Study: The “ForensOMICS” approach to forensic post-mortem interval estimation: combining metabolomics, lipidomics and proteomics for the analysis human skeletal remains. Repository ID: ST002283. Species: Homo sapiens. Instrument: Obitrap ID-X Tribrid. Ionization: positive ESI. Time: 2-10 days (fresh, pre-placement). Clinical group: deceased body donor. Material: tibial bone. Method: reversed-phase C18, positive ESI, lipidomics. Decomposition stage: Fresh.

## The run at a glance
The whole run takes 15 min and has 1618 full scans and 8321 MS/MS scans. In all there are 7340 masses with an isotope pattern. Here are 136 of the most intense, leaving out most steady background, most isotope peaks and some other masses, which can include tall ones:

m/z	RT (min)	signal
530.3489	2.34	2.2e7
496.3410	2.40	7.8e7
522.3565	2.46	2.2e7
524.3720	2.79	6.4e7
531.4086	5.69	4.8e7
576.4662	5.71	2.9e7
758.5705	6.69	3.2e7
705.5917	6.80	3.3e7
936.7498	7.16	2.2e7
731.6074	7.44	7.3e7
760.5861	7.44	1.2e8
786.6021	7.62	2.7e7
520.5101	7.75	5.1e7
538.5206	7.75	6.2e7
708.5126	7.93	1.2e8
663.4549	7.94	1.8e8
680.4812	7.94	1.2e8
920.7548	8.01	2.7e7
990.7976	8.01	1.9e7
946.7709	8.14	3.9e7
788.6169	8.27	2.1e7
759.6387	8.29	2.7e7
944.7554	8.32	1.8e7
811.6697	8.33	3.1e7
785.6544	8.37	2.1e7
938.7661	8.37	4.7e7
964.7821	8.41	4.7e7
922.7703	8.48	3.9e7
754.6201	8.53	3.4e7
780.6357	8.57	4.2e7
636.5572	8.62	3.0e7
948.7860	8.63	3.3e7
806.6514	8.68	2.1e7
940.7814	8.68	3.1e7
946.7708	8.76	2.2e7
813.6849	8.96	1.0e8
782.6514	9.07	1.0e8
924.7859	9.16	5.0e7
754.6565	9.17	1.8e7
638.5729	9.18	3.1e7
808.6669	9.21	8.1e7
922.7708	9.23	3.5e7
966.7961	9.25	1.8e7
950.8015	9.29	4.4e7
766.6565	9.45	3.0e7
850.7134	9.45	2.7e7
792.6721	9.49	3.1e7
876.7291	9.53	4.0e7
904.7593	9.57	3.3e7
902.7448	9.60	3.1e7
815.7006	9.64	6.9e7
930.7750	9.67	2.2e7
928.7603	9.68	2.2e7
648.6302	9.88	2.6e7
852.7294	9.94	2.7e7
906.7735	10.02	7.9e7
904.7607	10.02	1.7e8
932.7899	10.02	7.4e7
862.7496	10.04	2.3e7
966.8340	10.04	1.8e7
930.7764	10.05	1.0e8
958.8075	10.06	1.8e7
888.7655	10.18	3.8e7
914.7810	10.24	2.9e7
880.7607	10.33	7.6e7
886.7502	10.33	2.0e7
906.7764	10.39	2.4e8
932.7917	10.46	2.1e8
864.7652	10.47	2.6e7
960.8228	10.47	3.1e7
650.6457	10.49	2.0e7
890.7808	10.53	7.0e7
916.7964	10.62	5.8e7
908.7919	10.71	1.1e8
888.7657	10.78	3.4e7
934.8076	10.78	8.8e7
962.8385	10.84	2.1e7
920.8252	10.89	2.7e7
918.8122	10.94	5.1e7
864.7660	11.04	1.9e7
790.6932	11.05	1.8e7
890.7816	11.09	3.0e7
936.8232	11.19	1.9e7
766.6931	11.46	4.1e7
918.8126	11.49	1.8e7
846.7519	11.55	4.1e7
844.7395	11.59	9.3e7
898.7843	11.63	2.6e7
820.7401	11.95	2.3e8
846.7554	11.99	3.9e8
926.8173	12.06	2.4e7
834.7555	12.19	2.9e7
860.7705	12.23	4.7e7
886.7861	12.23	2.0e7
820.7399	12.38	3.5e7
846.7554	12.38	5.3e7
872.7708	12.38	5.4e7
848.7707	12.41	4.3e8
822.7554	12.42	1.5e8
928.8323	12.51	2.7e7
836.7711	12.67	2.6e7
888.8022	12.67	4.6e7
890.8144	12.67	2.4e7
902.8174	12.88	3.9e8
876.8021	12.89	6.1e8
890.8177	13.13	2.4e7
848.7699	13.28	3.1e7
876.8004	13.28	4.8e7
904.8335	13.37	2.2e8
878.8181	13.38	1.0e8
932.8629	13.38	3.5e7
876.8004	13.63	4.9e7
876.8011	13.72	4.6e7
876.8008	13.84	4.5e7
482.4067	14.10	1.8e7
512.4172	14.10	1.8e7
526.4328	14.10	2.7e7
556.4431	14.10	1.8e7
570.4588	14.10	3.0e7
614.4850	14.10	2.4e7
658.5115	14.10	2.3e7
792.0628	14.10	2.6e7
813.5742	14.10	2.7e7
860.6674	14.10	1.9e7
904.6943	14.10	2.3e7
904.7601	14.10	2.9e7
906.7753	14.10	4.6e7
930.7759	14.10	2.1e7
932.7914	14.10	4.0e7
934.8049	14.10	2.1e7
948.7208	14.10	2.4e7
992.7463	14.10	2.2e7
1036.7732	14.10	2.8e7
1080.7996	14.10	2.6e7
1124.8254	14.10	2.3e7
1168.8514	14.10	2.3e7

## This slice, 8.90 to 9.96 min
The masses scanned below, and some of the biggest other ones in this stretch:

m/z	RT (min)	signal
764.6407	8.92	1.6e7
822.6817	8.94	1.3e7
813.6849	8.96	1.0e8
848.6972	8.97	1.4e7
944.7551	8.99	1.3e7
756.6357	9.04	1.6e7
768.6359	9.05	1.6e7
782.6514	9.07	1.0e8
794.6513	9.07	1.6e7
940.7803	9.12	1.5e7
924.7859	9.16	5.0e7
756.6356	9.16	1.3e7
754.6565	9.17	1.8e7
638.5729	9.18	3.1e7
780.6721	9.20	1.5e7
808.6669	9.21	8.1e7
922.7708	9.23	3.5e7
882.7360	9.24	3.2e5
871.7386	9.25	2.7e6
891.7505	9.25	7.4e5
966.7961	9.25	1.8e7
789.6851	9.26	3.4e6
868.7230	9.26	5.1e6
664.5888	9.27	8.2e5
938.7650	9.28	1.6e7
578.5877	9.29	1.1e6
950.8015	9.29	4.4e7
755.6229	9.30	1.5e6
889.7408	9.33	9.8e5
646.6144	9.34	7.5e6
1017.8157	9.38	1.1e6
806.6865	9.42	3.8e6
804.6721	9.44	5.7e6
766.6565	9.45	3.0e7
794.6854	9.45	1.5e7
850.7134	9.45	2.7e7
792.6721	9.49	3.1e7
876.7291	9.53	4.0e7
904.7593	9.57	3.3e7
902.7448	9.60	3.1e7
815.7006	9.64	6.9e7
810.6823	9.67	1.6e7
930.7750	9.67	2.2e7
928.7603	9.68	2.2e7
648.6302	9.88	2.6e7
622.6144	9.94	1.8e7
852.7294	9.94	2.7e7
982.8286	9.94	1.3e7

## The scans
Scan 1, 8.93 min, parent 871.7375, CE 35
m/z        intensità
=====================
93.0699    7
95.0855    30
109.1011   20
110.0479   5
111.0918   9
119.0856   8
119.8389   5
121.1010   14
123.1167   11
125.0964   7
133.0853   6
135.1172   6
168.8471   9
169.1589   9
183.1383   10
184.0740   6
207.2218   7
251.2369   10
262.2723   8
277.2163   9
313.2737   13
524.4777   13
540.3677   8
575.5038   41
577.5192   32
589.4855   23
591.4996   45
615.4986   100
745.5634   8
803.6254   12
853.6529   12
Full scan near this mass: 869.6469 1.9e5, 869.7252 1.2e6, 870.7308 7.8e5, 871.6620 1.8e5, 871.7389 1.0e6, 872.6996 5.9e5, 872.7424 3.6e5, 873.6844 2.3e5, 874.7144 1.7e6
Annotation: Small ions: 169.1589 C11H21O+, 125.0964 C8H13O+, 123.1167 C9H15+, 119.0856 C9H11+, 111.0918 C6H11N2+, 109.1011 C8H13+, 95.0855 C7H11+, 93.0699 C7H9+.

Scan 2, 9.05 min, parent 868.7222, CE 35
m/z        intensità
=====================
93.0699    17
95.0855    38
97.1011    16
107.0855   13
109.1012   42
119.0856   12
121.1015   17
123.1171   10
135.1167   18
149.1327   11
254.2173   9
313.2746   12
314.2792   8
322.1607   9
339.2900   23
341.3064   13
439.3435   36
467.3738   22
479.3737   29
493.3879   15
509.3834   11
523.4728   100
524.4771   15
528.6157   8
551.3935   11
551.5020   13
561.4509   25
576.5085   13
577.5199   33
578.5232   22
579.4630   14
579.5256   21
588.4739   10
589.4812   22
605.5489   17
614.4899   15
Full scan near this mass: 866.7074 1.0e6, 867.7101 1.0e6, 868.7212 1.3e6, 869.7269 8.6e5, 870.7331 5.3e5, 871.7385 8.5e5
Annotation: Small ions: 149.1327 C11H17+, 123.1171 C9H15+, 119.0856 C9H11+, 109.1012 C8H13+, 107.0855 C8H11+, 97.1011 C7H13+, 95.0855 C7H11+, 93.0699 C7H9+.

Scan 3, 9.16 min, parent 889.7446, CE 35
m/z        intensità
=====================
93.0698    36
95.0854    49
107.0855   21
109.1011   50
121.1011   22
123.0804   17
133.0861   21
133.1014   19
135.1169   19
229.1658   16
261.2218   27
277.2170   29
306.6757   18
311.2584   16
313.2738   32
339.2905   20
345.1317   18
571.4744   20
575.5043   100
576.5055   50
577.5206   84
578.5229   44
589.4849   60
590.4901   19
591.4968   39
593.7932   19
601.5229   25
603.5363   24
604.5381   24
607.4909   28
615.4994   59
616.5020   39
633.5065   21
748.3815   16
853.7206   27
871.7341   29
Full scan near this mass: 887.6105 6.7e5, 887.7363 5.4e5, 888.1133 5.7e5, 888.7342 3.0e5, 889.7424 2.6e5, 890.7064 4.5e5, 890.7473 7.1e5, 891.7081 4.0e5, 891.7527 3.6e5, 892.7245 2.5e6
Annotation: Neutral losses: H2O to 871.7341, 2 H2O to 853.7206. Small ions: 123.0804 C8H11O+, 109.1011 C8H13+, 107.0855 C8H11+, 95.0854 C7H11+, 93.0698 C7H9+.

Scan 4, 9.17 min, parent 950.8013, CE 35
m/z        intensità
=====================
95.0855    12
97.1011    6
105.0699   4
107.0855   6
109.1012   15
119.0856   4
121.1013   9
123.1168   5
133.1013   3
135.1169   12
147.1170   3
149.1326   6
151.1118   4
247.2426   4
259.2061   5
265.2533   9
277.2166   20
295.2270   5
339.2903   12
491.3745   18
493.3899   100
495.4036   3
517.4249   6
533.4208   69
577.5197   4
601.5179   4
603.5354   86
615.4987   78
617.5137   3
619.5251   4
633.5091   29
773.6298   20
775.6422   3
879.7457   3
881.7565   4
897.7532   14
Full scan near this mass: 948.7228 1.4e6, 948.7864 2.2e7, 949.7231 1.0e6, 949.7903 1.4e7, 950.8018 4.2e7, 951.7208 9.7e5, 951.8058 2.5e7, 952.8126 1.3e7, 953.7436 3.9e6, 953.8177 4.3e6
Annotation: Tentative composition C57H108NO9+.
Fragment ions: m/z 897.7532 C57H101O7+ (2 H2O + NH3 lost) | m/z 633.5091 C39H69O6+ | m/z 603.5354 C39H71O4+ | m/z 577.5197 C37H69O4+ | m/z 533.4208 C33H57O5+ | m/z 517.4249 C33H57O4+ | m/z 493.3899 C30H53O5+ | m/z 491.3745 C30H51O5+ | m/z 339.2903 C21H39O3+ | m/z 295.2270 C18H31O3+ | m/z 277.2166 C18H29O2+ | m/z 265.2533 C18H33O+ | m/z 259.2061 C18H27O+ | m/z 247.2426 C18H31+ | m/z 151.1118 C10H15O+ | m/z 149.1326 C11H17+ | m/z 123.1168 C9H15+ | m/z 119.0856 C9H11+ | m/z 109.1012 C8H13+ | m/z 107.0855 C8H11+ | m/z 97.1011 C7H13+ | m/z 95.0855 C7H11+

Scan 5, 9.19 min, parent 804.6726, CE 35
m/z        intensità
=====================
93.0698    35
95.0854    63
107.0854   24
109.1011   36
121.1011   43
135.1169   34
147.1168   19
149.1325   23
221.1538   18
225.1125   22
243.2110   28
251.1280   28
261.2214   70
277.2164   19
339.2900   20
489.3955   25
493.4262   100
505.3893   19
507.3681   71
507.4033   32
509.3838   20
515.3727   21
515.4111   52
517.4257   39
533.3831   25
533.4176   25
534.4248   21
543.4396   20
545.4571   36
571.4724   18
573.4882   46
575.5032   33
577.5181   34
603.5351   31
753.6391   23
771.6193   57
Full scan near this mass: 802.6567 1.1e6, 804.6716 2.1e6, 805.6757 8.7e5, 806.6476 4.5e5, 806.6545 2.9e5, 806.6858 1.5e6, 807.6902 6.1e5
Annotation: Tentative composition C49H90NO7+.
Fragment ions: m/z 603.5351 C39H71O4+ | m/z 577.5181 C37H69O4+ | m/z 575.5032 C37H67O4+ | m/z 573.4882 C37H65O4+ | m/z 571.4724 C37H63O4+ | m/z 545.4571 C35H61O4+ | m/z 543.4396 C35H59O4+ | m/z 533.4176 C33H57O5+ | m/z 533.3831 C32H53O6+ | m/z 517.4257 C33H57O4+ | m/z 515.4111 C33H55O4+ | m/z 509.3838 C30H53O6+ | m/z 507.4033 C31H55O5+ | m/z 507.3681 C30H51O6+ | m/z 505.3893 C31H53O5+ | m/z 493.4262 C31H57O4+ | m/z 489.3955 C31H53O4+ | m/z 339.2900 C21H39O3+ | m/z 277.2164 C18H29O2+ | m/z 261.2214 C18H29O+ | m/z 251.1280 C14H19O4+ | m/z 243.2110 C18H27+ | m/z 225.1125 C12H17O4+ | m/z 221.1538 C14H21O2+ | m/z 149.1325 C11H17+ | m/z 147.1168 C11H15+ | m/z 109.1011 C8H13+ | m/z 107.0854 C8H11+ | m/z 95.0854 C7H11+ | m/z 93.0698 C7H9+

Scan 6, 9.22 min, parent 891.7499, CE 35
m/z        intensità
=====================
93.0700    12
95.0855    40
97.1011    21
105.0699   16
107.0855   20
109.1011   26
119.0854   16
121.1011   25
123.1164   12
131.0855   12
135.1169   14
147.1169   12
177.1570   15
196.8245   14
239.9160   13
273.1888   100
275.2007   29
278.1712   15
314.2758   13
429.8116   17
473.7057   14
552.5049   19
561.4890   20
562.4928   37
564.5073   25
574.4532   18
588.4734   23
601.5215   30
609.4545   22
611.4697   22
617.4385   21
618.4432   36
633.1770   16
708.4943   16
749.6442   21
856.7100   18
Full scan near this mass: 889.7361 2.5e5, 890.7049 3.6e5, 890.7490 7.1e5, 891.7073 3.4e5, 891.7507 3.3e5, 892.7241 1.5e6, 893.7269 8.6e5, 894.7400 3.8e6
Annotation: Small ions: 147.1169 C11H15+, 131.0855 C10H11+, 123.1164 C9H15+, 119.0854 C9H11+, 109.1011 C8H13+, 107.0855 C8H11+, 105.0699 C8H9+, 97.1011 C7H13+, 95.0855 C7H11+, 93.0700 C7H9+. The spectrum may be mixed.

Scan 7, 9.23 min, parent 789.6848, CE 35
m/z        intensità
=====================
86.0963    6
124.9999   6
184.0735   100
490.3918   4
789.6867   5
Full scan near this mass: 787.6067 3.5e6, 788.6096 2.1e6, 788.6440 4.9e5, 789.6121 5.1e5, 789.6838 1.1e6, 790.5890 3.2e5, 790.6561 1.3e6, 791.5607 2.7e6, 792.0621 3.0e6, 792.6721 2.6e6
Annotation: SM 40:0;O2, C45H93N2O6P, [M+H]+; sphingomyelin by its class-specific fragments.
Fragment ions: m/z 789.6867 precursor | m/z 184.0735 C5H15NO4P+ | m/z 124.9999 C2H6O4P+ | m/z 86.0963 C5H12N+

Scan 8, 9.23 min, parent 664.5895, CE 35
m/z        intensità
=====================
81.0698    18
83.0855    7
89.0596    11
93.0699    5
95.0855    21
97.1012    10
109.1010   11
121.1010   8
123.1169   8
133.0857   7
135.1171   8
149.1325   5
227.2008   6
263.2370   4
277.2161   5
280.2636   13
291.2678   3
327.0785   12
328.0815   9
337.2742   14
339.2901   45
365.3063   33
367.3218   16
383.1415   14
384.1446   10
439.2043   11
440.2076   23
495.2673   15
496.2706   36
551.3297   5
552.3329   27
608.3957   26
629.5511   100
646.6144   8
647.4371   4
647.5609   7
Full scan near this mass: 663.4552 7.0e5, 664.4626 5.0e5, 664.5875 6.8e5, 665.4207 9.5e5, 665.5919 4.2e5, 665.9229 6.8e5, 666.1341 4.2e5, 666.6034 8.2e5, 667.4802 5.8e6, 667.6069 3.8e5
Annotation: Level 3: DG 38:3 | C41H74O5 | [M+NH4]+. Only the total of carbons and double bonds is known.
Fragment ions: m/z 647.5609 C41H75O5+ (NH3 lost) | m/z 629.5511 C41H73O4+ (H2O + NH3 lost) | m/z 367.3218 C23H43O3+ | m/z 365.3063 C23H41O3+ | m/z 339.2901 C21H39O3+ | m/z 337.2742 C21H37O3+ | m/z 280.2636 C18H34NO+ | m/z 277.2161 C18H29O2+ | m/z 263.2370 C18H31O+ | m/z 227.2008 C14H27O2+ | m/z 149.1325 C11H17+ | m/z 123.1169 C9H15+ | m/z 109.1010 C8H13+ | m/z 97.1012 C7H13+ | m/z 95.0855 C7H11+ | m/z 93.0699 C7H9+ | m/z 83.0855 C6H11+ | m/z 81.0698 C6H9+

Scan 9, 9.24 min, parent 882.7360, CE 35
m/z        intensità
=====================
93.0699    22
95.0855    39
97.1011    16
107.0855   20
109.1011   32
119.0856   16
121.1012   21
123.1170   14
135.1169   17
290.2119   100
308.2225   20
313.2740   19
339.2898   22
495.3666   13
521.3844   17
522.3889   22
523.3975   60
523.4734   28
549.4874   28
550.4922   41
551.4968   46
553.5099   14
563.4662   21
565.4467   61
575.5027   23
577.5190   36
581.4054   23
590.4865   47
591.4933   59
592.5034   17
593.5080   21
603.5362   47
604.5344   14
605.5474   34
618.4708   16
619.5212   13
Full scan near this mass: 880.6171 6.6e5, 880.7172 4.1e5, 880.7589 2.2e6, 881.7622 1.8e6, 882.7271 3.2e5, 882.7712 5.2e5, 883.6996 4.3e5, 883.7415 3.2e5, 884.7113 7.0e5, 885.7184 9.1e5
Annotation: Small ions: 123.1170 C9H15+, 119.0856 C9H11+, 109.1011 C8H13+, 107.0855 C8H11+, 97.1011 C7H13+, 95.0855 C7H11+, 93.0699 C7H9+.

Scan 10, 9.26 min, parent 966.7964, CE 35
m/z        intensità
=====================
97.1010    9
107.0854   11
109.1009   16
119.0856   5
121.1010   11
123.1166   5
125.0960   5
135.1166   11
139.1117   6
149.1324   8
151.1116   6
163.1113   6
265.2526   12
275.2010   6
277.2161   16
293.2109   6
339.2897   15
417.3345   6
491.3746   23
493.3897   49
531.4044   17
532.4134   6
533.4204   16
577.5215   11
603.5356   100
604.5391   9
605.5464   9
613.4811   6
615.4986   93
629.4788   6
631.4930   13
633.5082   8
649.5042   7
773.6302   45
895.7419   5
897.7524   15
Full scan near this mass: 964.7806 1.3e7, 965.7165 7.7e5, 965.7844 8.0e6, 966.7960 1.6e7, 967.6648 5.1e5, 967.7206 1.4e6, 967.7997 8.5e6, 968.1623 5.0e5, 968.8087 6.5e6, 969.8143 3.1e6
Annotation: Small ions: 151.1116 C10H15O+, 149.1324 C11H17+, 139.1117 C9H15O+, 125.0960 C8H13O+, 123.1166 C9H15+, 119.0856 C9H11+, 109.1009 C8H13+, 107.0854 C8H11+, 97.1010 C7H13+.

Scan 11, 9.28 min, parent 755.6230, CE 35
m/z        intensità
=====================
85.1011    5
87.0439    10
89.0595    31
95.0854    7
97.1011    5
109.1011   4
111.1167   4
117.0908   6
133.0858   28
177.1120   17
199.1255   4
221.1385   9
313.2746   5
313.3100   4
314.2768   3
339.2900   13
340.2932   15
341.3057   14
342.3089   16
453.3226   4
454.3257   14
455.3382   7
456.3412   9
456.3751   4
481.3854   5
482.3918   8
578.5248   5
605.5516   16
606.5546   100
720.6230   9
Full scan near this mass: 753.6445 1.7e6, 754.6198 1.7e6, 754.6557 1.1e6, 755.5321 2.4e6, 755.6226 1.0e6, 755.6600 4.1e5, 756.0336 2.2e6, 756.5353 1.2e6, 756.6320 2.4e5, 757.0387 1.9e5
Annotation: Small ions: 117.0908 C6H13O2+, 95.0854 C7H11+, 89.0595 C4H9O2+, 87.0439 C4H7O2+, 85.1011 C6H13+. Often a marker: 89.0595 (polyethylene glycol unit); isomers are possible. The spectrum may be mixed.

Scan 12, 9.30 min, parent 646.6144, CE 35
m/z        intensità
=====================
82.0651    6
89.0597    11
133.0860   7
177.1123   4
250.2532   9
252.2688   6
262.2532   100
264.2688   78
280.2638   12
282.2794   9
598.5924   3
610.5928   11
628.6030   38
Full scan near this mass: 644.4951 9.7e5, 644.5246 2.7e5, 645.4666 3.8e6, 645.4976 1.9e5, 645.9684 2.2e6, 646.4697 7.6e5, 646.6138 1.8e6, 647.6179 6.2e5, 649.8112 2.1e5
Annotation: Lipid Cer 42:3;O2 (C42H79NO3, [M+H]+); chains and positions are not fixed. Estimated probability 0.98.
Fragment ions: m/z 628.6030 C42H78NO2+ (H2O lost) | m/z 610.5928 C42H76NO+ (2 H2O lost) | m/z 282.2794 C18H36NO+ | m/z 280.2638 C18H34NO+ | m/z 264.2688 C18H34N+ | m/z 262.2532 C18H32N+ | m/z 252.2688 C17H34N+ | m/z 250.2532 C17H32N+ | m/z 82.0651 C5H8N+

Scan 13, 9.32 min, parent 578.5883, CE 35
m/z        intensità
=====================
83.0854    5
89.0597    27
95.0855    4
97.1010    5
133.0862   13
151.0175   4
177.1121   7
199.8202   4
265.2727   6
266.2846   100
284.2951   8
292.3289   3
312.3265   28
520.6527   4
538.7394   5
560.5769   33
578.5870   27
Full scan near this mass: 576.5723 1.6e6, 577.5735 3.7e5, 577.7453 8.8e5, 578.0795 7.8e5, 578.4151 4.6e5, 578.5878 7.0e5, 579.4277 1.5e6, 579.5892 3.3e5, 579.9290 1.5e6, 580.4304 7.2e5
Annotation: Composition C38H76NO2+; not identified further. Estimated probability 1.00.
Fragment ions: m/z 578.5870 precursor | m/z 560.5769 C38H74NO+ (H2O lost) | m/z 312.3265 C20H42NO+ | m/z 284.2951 C18H38NO+ | m/z 266.2846 C18H36N+ | m/z 97.1010 C7H13+ | m/z 95.0855 C7H11+ | m/z 83.0854 C6H11+
Candidates for C38H75NO2 [M+H]+, with the chance of each: N-[(E,2S,3R)-3-hydroxyoctadec-4-en-2-yl]icosanamide, CCCCCCCCCCCCCC=CC(O)C(C)NC(=O)CCCCCCCCCCCCCCCCCCC: 24% | other: 76%

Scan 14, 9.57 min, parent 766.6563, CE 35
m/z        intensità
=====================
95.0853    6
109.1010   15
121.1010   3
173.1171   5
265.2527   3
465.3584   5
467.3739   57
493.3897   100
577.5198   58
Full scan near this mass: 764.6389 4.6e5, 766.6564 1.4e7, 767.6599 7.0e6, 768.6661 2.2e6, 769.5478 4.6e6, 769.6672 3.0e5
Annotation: Tentative composition C46H88NO7+.
Fragment ions: m/z 577.5198 C37H69O4+ (C9H19NO3 lost) | m/z 493.3897 C30H53O5+ | m/z 467.3739 C28H51O5+ | m/z 465.3584 C28H49O5+ | m/z 173.1171 C9H17O3+ | m/z 109.1010 C8H13+ | m/z 95.0853 C7H11+

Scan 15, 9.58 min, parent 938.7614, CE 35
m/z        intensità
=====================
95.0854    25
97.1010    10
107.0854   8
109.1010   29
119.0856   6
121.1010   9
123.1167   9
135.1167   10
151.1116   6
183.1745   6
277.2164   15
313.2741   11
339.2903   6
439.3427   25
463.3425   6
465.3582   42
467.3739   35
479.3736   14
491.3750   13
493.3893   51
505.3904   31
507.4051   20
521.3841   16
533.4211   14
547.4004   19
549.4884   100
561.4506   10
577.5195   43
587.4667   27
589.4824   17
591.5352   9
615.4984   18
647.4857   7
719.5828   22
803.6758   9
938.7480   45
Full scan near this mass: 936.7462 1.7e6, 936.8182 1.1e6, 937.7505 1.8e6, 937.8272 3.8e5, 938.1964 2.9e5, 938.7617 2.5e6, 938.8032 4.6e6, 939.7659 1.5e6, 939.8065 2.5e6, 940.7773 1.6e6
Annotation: Small ions: 151.1116 C10H15O+, 123.1167 C9H15+, 119.0856 C9H11+, 109.1010 C8H13+, 107.0854 C8H11+, 97.1010 C7H13+, 95.0854 C7H11+. The spectrum may be mixed.

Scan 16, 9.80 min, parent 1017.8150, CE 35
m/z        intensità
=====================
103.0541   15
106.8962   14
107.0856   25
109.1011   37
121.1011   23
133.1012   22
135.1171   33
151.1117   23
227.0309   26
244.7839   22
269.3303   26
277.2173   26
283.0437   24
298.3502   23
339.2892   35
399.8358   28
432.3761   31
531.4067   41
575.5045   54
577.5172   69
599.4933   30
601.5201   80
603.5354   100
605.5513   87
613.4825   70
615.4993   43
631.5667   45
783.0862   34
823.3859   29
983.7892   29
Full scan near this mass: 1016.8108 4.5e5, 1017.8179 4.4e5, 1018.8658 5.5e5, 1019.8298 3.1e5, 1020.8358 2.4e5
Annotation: Small ions: 151.1117 C10H15O+, 109.1011 C8H13+, 107.0856 C8H11+, 103.0541 C8H7+.

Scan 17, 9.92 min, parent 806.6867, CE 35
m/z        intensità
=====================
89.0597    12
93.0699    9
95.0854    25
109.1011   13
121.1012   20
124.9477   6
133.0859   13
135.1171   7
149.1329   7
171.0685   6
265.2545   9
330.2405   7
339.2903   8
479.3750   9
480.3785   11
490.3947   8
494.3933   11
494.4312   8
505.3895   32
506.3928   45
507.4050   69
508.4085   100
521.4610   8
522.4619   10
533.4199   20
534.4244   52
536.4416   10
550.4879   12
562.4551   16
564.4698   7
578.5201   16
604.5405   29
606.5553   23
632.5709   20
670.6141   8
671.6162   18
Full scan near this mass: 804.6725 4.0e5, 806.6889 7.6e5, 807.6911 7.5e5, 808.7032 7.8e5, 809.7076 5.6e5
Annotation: Small ions: 149.1329 C11H17+, 109.1011 C8H13+, 95.0854 C7H11+, 93.0699 C7H9+, 89.0597 C4H9O2+.

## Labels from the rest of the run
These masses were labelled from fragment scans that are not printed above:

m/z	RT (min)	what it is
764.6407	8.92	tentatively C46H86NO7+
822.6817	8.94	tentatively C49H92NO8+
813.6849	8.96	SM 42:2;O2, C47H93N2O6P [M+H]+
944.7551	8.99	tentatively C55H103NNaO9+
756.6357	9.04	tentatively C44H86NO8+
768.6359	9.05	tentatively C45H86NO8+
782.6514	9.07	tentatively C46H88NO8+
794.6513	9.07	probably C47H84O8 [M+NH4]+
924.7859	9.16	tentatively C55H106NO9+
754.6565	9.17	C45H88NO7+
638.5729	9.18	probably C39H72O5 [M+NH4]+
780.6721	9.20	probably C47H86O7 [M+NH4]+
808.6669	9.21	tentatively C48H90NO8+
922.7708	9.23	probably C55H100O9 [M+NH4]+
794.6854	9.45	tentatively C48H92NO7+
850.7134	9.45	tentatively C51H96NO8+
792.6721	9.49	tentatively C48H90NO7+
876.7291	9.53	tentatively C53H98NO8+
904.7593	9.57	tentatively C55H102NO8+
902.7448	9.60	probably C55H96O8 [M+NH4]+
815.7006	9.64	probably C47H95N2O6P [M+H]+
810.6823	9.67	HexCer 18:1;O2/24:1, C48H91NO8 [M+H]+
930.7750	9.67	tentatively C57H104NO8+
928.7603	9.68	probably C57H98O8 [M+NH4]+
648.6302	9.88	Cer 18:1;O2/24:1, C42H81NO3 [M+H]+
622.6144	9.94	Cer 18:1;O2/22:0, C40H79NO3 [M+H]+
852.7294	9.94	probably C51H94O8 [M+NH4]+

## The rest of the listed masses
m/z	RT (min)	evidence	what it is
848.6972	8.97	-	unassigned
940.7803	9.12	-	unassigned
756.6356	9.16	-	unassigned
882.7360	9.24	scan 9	unassigned
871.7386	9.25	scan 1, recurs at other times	unassigned (perhaps background, or a peak's tail)
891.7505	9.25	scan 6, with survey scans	probably an isotope peak of 890.7464
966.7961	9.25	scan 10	unassigned
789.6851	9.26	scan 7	SM 40:0;O2, C45H93N2O6P [M+H]+
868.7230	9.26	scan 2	unassigned
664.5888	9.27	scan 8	DG 38:3, C41H74O5 [M+NH4]+
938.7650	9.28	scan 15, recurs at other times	unassigned (perhaps background, or a peak's tail)
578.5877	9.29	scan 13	C38H76NO2+
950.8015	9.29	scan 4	tentatively C57H108NO9+
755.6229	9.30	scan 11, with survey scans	probably an isotope peak of 754.6197
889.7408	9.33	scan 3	unassigned
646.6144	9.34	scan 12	Cer 42:3;O2, C42H79NO3 [M+H]+
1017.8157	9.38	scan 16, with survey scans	probably an isotope peak of 1016.8123
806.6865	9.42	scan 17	unassigned
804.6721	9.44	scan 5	tentatively C49H90NO7+
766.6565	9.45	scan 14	tentatively C46H88NO7+
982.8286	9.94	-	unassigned